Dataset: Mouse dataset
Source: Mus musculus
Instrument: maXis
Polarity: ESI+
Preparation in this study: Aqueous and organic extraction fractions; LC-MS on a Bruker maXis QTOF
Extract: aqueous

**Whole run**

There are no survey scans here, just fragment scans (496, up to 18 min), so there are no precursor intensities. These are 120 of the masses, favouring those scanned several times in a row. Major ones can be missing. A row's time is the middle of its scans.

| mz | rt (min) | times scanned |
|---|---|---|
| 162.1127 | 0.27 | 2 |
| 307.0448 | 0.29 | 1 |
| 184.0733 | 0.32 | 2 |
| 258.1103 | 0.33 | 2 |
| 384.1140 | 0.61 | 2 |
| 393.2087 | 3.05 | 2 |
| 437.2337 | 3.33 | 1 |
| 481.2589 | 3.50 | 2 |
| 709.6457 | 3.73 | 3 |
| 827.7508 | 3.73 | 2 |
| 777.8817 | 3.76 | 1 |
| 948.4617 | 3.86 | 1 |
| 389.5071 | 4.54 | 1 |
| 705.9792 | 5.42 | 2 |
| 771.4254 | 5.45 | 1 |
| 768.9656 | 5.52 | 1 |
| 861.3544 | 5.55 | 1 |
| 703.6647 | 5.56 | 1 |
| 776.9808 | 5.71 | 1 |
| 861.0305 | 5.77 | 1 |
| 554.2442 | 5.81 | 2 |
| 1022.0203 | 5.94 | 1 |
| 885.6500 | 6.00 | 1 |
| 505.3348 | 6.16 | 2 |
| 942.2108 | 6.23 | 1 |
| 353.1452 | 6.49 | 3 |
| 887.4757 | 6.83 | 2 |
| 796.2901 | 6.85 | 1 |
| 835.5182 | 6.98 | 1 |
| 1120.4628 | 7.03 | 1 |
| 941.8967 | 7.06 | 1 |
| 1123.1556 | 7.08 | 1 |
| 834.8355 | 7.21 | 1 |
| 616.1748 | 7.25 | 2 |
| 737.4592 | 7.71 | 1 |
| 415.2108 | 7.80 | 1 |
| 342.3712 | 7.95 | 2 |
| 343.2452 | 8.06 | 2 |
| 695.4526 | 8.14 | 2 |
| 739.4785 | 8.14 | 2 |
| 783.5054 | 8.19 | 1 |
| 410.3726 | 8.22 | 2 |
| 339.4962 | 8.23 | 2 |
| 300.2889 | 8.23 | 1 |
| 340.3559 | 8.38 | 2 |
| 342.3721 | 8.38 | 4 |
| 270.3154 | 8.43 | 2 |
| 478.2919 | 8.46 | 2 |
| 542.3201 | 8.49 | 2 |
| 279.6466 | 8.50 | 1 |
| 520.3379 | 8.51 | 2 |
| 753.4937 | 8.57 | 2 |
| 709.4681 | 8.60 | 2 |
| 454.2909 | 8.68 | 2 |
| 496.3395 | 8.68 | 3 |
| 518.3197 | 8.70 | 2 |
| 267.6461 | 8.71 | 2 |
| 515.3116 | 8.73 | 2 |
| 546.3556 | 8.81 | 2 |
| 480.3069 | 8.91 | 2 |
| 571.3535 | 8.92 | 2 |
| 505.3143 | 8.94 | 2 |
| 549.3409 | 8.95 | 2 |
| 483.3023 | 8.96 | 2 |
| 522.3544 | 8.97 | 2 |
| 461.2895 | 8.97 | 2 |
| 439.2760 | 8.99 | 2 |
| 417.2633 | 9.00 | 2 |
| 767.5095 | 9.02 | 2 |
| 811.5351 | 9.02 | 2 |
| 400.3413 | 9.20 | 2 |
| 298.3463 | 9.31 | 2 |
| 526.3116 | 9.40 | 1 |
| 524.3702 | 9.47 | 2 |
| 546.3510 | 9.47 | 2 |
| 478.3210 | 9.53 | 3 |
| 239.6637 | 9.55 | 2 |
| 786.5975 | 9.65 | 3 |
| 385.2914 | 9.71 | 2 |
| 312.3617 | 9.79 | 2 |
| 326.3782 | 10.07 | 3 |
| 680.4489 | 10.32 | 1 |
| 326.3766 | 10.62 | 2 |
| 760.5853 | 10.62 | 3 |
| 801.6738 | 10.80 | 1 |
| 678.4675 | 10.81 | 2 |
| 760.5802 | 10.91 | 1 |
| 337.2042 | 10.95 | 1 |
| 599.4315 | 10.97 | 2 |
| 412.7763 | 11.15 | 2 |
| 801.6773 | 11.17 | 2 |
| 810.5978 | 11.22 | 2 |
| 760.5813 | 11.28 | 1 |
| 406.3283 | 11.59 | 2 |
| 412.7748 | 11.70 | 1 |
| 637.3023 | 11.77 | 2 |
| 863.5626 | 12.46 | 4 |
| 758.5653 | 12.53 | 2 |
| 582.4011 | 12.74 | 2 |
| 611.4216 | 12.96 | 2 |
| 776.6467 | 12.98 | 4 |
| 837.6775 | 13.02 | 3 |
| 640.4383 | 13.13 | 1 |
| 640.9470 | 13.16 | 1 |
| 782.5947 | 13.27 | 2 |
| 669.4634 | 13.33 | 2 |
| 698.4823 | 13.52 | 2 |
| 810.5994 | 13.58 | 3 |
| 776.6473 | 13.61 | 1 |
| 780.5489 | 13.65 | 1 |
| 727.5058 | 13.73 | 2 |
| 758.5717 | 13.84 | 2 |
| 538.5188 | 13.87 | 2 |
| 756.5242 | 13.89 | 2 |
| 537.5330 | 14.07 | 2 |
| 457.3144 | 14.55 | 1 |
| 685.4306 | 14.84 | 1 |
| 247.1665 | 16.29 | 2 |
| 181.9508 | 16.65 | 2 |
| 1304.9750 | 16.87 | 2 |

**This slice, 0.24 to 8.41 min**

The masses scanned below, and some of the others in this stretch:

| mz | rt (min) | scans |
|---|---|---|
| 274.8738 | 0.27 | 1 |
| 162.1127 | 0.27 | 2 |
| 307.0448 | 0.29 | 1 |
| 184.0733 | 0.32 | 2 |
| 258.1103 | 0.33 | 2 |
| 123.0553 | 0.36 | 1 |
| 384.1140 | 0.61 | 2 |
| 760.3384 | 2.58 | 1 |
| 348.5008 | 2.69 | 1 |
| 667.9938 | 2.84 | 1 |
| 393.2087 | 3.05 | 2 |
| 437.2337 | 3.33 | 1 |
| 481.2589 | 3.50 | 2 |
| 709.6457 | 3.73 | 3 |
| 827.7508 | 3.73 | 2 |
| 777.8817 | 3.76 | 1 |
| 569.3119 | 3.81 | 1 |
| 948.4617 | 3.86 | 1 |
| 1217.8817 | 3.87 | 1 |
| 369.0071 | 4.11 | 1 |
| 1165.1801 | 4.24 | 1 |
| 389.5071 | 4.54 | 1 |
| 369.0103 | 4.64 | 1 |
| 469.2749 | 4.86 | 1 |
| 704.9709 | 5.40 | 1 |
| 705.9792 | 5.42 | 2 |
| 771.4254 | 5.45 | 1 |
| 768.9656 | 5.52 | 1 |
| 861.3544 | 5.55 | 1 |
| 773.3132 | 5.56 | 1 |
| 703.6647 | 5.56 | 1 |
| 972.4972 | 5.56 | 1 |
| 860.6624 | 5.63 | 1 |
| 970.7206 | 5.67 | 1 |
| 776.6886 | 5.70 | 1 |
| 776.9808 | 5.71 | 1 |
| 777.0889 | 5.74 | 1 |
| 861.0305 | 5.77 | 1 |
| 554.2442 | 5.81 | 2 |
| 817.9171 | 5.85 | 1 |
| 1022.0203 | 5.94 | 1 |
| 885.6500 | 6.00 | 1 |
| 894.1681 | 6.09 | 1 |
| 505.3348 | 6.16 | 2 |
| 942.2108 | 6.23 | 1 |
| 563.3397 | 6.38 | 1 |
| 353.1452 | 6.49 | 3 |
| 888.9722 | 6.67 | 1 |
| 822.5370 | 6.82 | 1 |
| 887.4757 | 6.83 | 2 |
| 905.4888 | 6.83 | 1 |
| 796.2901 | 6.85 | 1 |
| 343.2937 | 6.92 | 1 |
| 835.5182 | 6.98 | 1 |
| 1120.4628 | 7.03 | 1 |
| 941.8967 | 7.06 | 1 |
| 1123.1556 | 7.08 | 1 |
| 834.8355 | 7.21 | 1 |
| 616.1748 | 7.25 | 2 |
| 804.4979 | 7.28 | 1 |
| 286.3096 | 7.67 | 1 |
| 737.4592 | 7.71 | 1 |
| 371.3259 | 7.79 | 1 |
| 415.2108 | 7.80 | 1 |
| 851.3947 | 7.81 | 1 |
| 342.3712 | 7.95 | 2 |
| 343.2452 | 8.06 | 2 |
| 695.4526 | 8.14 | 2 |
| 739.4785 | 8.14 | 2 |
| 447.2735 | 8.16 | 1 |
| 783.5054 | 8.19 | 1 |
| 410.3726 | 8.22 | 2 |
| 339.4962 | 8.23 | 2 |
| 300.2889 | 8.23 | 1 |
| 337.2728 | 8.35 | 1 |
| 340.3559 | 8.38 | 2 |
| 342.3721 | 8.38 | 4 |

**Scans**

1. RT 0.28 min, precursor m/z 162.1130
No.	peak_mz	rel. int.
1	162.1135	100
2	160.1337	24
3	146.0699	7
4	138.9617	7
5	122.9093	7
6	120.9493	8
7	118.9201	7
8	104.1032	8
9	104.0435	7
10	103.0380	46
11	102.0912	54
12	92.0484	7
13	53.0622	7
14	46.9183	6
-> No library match. No confident formula. Losses from the precursor: C2H4O2 to 102.0912. By mass alone: 103.0380 C4H7O3+.

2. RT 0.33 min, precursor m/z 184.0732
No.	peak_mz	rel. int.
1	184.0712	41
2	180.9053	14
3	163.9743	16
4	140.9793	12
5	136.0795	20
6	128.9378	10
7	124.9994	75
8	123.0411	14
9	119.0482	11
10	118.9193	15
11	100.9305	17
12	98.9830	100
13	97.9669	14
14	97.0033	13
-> Ion formula probably C5H15NO4P+. Possibly formed in the source. Estimated probability 0.86.
Annotated peaks:
- m/z 97.0033 CH6O3P+
- m/z 98.9830 H4O4P+
- m/z 124.9994 C2H6O4P+
- m/z 184.0712 precursor

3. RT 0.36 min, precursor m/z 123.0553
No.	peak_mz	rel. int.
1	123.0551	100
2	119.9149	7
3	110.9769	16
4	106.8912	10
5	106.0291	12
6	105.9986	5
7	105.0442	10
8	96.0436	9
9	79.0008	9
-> Ion formula C6H7N2O+; adduct and structure open.

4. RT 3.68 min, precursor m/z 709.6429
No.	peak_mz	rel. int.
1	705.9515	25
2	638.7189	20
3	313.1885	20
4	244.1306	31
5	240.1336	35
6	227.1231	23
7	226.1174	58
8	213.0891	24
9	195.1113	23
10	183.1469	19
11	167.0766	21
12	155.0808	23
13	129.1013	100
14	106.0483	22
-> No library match. No confident formula. By mass alone: 106.0483 C3H8NO3+.

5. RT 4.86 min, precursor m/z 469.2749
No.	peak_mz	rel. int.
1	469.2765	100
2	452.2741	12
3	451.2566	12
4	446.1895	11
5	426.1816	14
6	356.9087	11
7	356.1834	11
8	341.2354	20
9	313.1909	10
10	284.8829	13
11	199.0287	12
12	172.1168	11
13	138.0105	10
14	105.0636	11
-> Ion formula probably C21H37N6O6+. This scan alone may not settle the call.

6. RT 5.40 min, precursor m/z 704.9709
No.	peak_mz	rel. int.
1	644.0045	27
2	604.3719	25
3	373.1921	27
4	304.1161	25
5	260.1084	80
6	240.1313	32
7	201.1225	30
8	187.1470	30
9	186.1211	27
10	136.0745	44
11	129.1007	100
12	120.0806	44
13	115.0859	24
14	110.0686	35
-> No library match. No confident formula. By mass alone: 120.0806 C8H10N+, 115.0859 C5H11N2O+. Often a marker: 120.0806 (phenylalanine immonium); isomers are possible.

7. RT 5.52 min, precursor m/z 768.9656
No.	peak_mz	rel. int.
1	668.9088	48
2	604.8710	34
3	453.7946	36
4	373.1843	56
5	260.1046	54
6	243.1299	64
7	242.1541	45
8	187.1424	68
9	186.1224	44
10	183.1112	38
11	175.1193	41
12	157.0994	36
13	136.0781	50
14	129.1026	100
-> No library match. No confident formula. By mass alone: 129.1026 C6H13N2O+.

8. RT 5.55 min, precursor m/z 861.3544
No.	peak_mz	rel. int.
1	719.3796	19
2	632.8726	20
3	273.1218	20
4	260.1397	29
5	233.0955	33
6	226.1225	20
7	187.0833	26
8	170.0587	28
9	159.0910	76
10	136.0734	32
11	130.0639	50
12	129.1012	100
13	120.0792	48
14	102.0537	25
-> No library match. No confident formula. By mass alone: 159.0910 C10H11N2+, 102.0537 C4H8NO2+. Often a marker: 159.0910 (tryptophan immonium); isomers are possible.

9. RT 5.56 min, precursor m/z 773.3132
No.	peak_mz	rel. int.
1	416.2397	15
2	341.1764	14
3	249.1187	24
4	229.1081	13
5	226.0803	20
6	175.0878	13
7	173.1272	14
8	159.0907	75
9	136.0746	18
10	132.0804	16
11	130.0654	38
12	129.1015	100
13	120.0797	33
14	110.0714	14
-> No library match. No confident formula. By mass alone: 159.0907 C10H11N2+, 132.0804 C9H10N+, 130.0654 C9H8N+. Often a marker: 159.0907 (tryptophan immonium), 130.0654 (indole methylene); isomers are possible.

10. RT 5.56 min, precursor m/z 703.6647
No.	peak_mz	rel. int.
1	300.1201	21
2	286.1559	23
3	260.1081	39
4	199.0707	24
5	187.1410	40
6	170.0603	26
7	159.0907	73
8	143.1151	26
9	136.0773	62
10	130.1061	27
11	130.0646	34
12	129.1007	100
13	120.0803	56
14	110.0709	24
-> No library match. No confident formula. By mass alone: 159.0907 C10H11N2+, 130.0646 C9H8N+, 120.0803 C8H10N+. Often a marker: 159.0907 (tryptophan immonium), 130.0646 (indole methylene), 120.0803 (phenylalanine immonium); isomers are possible.

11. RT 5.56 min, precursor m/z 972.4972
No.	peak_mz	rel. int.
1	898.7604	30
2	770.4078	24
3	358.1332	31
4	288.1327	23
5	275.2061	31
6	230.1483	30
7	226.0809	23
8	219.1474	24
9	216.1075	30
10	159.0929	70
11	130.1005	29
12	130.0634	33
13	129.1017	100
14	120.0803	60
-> Ion formula probably C53H66N9O9+. Estimated probability 0.57.
Annotated peaks:
- m/z 120.0803 C8H10N+
- m/z 129.1017 C6H13N2O+
- m/z 216.1075 C7H14N5O3+
- m/z 219.1474 C13H19N2O+
- m/z 226.0809 C9H12N3O4+
- m/z 275.2061 C12H27N4O3+

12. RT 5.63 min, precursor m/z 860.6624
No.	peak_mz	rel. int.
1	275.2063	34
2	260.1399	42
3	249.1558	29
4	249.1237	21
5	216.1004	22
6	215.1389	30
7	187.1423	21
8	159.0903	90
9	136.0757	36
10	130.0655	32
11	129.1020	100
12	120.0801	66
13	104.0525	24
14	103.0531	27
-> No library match. No confident formula. By mass alone: 130.0655 C9H8N+, 120.0801 C8H10N+. Often a marker: 130.0655 (indole methylene), 120.0801 (phenylalanine immonium); isomers are possible.

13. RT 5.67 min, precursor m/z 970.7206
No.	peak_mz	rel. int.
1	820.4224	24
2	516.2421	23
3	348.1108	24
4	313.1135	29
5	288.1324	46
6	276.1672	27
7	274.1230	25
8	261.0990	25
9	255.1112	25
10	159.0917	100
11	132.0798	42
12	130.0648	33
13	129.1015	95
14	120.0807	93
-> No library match. No confident formula. By mass alone: 130.0648 C9H8N+, 120.0807 C8H10N+. Often a marker: 130.0648 (indole methylene), 120.0807 (phenylalanine immonium); isomers are possible.

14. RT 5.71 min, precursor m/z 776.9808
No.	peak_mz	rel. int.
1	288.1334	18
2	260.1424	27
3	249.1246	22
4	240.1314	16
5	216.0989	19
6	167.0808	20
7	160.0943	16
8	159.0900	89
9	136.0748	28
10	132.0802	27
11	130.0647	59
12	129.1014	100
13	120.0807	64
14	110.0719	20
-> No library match. No confident formula. By mass alone: 132.0802 C9H10N+, 130.0647 C9H8N+, 120.0807 C8H10N+. Often a marker: 130.0647 (indole methylene), 120.0807 (phenylalanine immonium); isomers are possible.

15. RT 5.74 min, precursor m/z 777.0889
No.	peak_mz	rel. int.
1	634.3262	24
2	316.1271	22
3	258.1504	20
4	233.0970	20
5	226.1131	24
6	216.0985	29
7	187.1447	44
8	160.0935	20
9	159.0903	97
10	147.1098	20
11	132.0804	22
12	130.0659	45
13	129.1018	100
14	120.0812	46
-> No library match. No confident formula. By mass alone: 132.0804 C9H10N+, 130.0659 C9H8N+, 120.0812 C8H10N+. Often a marker: 130.0659 (indole methylene), 120.0812 (phenylalanine immonium); isomers are possible.

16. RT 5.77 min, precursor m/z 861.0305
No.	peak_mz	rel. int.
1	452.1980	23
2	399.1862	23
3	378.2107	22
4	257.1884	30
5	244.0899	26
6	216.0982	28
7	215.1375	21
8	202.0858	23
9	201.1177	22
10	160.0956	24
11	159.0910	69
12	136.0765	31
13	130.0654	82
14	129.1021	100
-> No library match. No confident formula. By mass alone: 159.0910 C10H11N2+, 130.0654 C9H8N+. Often a marker: 159.0910 (tryptophan immonium), 130.0654 (indole methylene); isomers are possible.

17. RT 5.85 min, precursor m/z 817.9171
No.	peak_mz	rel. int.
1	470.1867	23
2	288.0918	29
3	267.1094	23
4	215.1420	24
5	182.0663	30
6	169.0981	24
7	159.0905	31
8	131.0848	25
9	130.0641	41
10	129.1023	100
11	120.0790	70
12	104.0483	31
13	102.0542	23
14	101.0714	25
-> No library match. No confident formula. By mass alone: 131.0848 C10H11+, 102.0542 C4H8NO2+, 101.0714 C4H9N2O+.

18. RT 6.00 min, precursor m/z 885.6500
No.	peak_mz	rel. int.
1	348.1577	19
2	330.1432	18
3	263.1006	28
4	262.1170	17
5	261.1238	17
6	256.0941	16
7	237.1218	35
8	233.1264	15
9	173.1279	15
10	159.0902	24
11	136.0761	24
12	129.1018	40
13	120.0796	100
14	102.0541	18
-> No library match. No confident formula. By mass alone: 136.0761 C8H10NO+, 102.0541 C4H8NO2+. Often a marker: 136.0761 (tyrosine immonium); isomers are possible.

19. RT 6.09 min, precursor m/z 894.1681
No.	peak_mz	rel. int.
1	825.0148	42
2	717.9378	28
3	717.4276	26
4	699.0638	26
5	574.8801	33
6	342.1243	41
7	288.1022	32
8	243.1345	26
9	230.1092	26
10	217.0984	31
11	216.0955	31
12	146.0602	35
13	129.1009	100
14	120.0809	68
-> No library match. No confident formula. By mass alone: 120.0809 C8H10N+. Often a marker: 120.0809 (phenylalanine immonium); isomers are possible.

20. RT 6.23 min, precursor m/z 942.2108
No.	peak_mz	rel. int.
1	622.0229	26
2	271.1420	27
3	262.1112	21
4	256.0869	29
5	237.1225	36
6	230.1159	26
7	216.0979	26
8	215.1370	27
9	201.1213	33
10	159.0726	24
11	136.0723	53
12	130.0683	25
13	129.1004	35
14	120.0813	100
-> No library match. No confident formula. By mass alone: 120.0813 C8H10N+. Often a marker: 120.0813 (phenylalanine immonium); isomers are possible.

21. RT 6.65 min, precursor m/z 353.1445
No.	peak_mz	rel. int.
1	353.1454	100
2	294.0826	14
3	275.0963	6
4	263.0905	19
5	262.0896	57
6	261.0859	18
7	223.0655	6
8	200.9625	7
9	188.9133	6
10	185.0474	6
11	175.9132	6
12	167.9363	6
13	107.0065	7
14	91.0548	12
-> [M]+ of C25H22P; best candidate, uncertain: Benzyltriphenylphosphonium, c1ccc(C[P+](c2ccccc2)(c2ccccc2)c2ccccc2)cc1.

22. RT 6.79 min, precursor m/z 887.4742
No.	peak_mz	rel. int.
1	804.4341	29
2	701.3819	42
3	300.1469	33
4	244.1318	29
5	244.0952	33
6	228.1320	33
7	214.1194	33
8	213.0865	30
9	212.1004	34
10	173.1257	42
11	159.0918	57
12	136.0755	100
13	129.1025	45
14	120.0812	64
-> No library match. No confident formula. By mass alone: 129.1025 C6H13N2O+, 120.0812 C8H10N+. Often a marker: 120.0812 (phenylalanine immonium); isomers are possible.

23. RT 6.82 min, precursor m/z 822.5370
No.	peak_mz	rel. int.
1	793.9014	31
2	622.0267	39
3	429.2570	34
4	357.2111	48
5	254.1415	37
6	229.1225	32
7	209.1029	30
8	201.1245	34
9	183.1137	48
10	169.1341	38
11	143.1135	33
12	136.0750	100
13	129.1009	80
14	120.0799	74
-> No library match. No confident formula. By mass alone: 169.1341 C9H17N2O+, 120.0799 C8H10N+. Often a marker: 120.0799 (phenylalanine immonium); isomers are possible.

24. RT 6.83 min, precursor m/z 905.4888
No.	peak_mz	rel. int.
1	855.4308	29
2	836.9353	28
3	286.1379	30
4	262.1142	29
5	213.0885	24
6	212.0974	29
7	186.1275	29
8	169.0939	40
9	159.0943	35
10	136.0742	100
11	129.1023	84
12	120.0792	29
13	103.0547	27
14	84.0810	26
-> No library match. No confident formula. By mass alone: 103.0547 C8H7+, 84.0810 C5H10N+. Often a marker: 84.0810 (lysine or pipecolate immonium); isomers are possible.

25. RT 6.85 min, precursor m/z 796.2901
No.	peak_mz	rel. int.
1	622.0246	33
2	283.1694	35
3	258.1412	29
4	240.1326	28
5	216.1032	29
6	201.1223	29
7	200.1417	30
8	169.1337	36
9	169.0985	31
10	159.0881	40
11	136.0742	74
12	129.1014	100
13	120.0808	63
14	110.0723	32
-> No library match. No confident formula. By mass alone: 169.1337 C9H17N2O+, 120.0808 C8H10N+. Often a marker: 120.0808 (phenylalanine immonium); isomers are possible.

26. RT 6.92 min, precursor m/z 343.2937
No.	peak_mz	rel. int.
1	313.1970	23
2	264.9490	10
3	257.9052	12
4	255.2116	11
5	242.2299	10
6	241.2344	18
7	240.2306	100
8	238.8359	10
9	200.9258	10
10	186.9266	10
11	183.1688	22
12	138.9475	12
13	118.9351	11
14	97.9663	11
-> Ion formula probably C19H39N2O3+. Some main peaks are unassigned, so the spectrum may be mixed.

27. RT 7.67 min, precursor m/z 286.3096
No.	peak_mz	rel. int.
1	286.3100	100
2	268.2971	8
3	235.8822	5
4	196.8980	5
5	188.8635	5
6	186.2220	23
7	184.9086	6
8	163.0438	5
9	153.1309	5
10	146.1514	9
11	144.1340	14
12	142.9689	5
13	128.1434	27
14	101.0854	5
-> Ion formula C18H40NO+; adduct and structure open.

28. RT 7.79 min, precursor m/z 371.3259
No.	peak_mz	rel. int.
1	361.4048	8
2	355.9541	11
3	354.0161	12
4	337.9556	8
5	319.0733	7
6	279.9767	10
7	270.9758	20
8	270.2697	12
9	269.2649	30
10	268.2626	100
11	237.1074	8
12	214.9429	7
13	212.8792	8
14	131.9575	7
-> Ion formula probably C21H43N2O3+. Estimated probability 0.79.
Annotated peaks:
- m/z 268.2626 C17H34NO+

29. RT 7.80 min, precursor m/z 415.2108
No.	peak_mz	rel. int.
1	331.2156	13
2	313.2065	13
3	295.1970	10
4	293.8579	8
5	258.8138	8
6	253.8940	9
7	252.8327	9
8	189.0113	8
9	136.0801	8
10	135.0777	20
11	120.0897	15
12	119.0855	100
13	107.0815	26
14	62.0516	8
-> Ion formula probably C22H32NaO6+. Estimated probability 0.59.
Structure candidates for C22H32O6 [M+Na]+, most likely first:
- CC(=O)OCC(=CC(=O)O)CCC1C(C=O)=CC(O)C2C(C)(C)CCCC12C: 32%
- something else: 68%
Annotated peaks:
- m/z 119.0855 C9H11+
- m/z 135.0777 C7H12NaO+

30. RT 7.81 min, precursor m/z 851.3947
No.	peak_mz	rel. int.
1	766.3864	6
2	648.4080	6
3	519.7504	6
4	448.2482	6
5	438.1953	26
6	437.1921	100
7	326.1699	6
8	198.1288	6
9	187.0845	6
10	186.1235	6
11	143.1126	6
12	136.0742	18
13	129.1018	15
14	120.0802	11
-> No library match. No confident formula. By mass alone: 120.0802 C8H10N+.

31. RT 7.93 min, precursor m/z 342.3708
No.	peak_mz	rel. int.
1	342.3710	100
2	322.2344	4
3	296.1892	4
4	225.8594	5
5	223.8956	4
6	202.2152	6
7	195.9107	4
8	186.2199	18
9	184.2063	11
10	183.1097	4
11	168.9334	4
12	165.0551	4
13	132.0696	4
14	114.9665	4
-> Ion formula probably C22H48NO+. This scan alone may not settle the call.

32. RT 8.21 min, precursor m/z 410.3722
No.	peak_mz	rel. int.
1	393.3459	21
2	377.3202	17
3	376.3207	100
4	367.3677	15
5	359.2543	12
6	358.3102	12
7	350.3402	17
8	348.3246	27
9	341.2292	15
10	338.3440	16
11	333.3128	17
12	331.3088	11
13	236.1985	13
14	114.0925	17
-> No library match. Candidate ion formulas, none certain: C24H48N3O2+ 0.72. The first would be C24H47N3O2 as [M+H]+. Under C24H48N3O2+: assigned product ions: 393.3459 C24H45N2O2+, 367.3677 C23H47N2O+, 350.3402 C23H44NO+, 348.3246 C23H42NO+, 333.3128 C23H41O+, 331.3088 C22H39N2+, 236.1985 C15H26NO+. Losses from the precursor: NH3 to 393.3459, HNCO to 367.3677.

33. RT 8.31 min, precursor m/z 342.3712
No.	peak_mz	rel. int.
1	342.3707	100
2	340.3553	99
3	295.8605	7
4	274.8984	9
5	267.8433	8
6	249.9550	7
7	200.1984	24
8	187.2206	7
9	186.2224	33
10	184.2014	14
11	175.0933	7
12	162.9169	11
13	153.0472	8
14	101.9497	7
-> Ion formula probably C22H48NO+.

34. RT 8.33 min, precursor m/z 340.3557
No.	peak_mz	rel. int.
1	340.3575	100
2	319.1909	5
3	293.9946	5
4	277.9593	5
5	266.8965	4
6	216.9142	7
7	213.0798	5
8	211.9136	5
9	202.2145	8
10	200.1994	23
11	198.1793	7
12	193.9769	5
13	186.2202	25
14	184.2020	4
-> Ion formula probably C22H46NO+.

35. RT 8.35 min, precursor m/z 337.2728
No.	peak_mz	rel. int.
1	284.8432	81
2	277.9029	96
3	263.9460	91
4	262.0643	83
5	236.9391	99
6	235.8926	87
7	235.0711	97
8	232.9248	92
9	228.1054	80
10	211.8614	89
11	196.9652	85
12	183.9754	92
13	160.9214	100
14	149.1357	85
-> Ion formula probably C21H37O3+. Some main peaks are unassigned, so the spectrum may be mixed.

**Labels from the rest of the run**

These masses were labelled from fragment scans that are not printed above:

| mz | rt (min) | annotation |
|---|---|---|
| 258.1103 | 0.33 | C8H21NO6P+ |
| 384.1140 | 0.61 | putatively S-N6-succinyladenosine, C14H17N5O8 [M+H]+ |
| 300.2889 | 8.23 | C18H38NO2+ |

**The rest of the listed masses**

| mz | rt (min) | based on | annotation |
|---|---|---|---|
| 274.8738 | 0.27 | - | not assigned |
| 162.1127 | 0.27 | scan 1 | not assigned |
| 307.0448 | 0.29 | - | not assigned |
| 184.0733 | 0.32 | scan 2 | tentatively C5H15NO4P+ |
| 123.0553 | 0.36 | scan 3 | probably C6H7N2O+ |
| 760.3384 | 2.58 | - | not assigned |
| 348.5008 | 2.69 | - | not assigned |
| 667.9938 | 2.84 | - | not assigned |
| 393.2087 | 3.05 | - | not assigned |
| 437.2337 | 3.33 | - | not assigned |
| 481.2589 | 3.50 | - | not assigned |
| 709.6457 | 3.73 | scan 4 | not assigned |
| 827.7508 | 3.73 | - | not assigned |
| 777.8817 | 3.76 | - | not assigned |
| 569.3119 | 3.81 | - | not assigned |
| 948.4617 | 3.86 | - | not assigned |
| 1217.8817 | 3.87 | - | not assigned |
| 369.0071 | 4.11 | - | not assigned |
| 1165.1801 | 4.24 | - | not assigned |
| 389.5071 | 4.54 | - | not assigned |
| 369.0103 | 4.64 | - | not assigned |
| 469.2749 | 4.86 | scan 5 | tentatively C21H37N6O6+ |
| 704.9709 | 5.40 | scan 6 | not assigned |
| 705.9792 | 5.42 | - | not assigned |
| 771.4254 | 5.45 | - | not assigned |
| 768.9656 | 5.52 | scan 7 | not assigned |
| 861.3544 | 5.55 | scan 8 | not assigned |
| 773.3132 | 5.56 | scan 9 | not assigned |
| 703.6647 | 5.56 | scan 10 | not assigned |
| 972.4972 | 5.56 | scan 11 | tentatively C53H66N9O9+ |
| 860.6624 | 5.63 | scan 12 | not assigned |
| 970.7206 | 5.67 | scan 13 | not assigned |
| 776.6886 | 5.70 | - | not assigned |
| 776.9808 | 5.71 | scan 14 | not assigned |
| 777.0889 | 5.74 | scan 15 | not assigned |
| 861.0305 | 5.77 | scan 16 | not assigned |
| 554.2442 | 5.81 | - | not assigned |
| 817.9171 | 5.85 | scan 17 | not assigned |
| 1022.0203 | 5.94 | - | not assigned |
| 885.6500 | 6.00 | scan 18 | not assigned |
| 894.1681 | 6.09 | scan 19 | not assigned |
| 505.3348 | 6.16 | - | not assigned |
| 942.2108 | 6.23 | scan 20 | not assigned |
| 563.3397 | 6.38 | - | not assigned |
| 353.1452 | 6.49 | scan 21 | tentatively Benzyltriphenylphosphonium, C25H22P [M]+, usually a lab contaminant |
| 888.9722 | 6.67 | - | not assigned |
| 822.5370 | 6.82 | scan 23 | not assigned |
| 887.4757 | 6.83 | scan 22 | not assigned |
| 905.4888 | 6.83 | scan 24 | not assigned |
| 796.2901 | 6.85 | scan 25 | not assigned |
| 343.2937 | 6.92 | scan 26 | tentatively C19H39N2O3+ (the spectrum may be mixed) |
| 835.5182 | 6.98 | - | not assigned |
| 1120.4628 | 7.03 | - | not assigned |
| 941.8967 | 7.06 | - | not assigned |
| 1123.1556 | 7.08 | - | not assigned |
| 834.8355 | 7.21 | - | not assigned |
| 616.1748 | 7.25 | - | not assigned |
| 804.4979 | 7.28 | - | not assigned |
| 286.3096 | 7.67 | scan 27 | probably C18H40NO+ |
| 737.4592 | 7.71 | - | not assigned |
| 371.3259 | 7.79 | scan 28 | tentatively C21H43N2O3+ |
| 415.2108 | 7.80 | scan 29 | tentatively C22H32NaO6+ |
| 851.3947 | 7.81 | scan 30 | not assigned |
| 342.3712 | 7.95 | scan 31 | tentatively C22H48NO+ |
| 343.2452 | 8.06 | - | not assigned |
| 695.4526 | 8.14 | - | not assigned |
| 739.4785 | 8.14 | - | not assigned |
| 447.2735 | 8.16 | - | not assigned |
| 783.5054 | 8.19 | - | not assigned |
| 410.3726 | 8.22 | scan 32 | not assigned |
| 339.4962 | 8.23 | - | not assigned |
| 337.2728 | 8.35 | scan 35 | tentatively C21H37O3+ (the spectrum may be mixed) |
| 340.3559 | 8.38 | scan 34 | tentatively C22H46NO+ |
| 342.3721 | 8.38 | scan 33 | tentatively C22H48NO+ |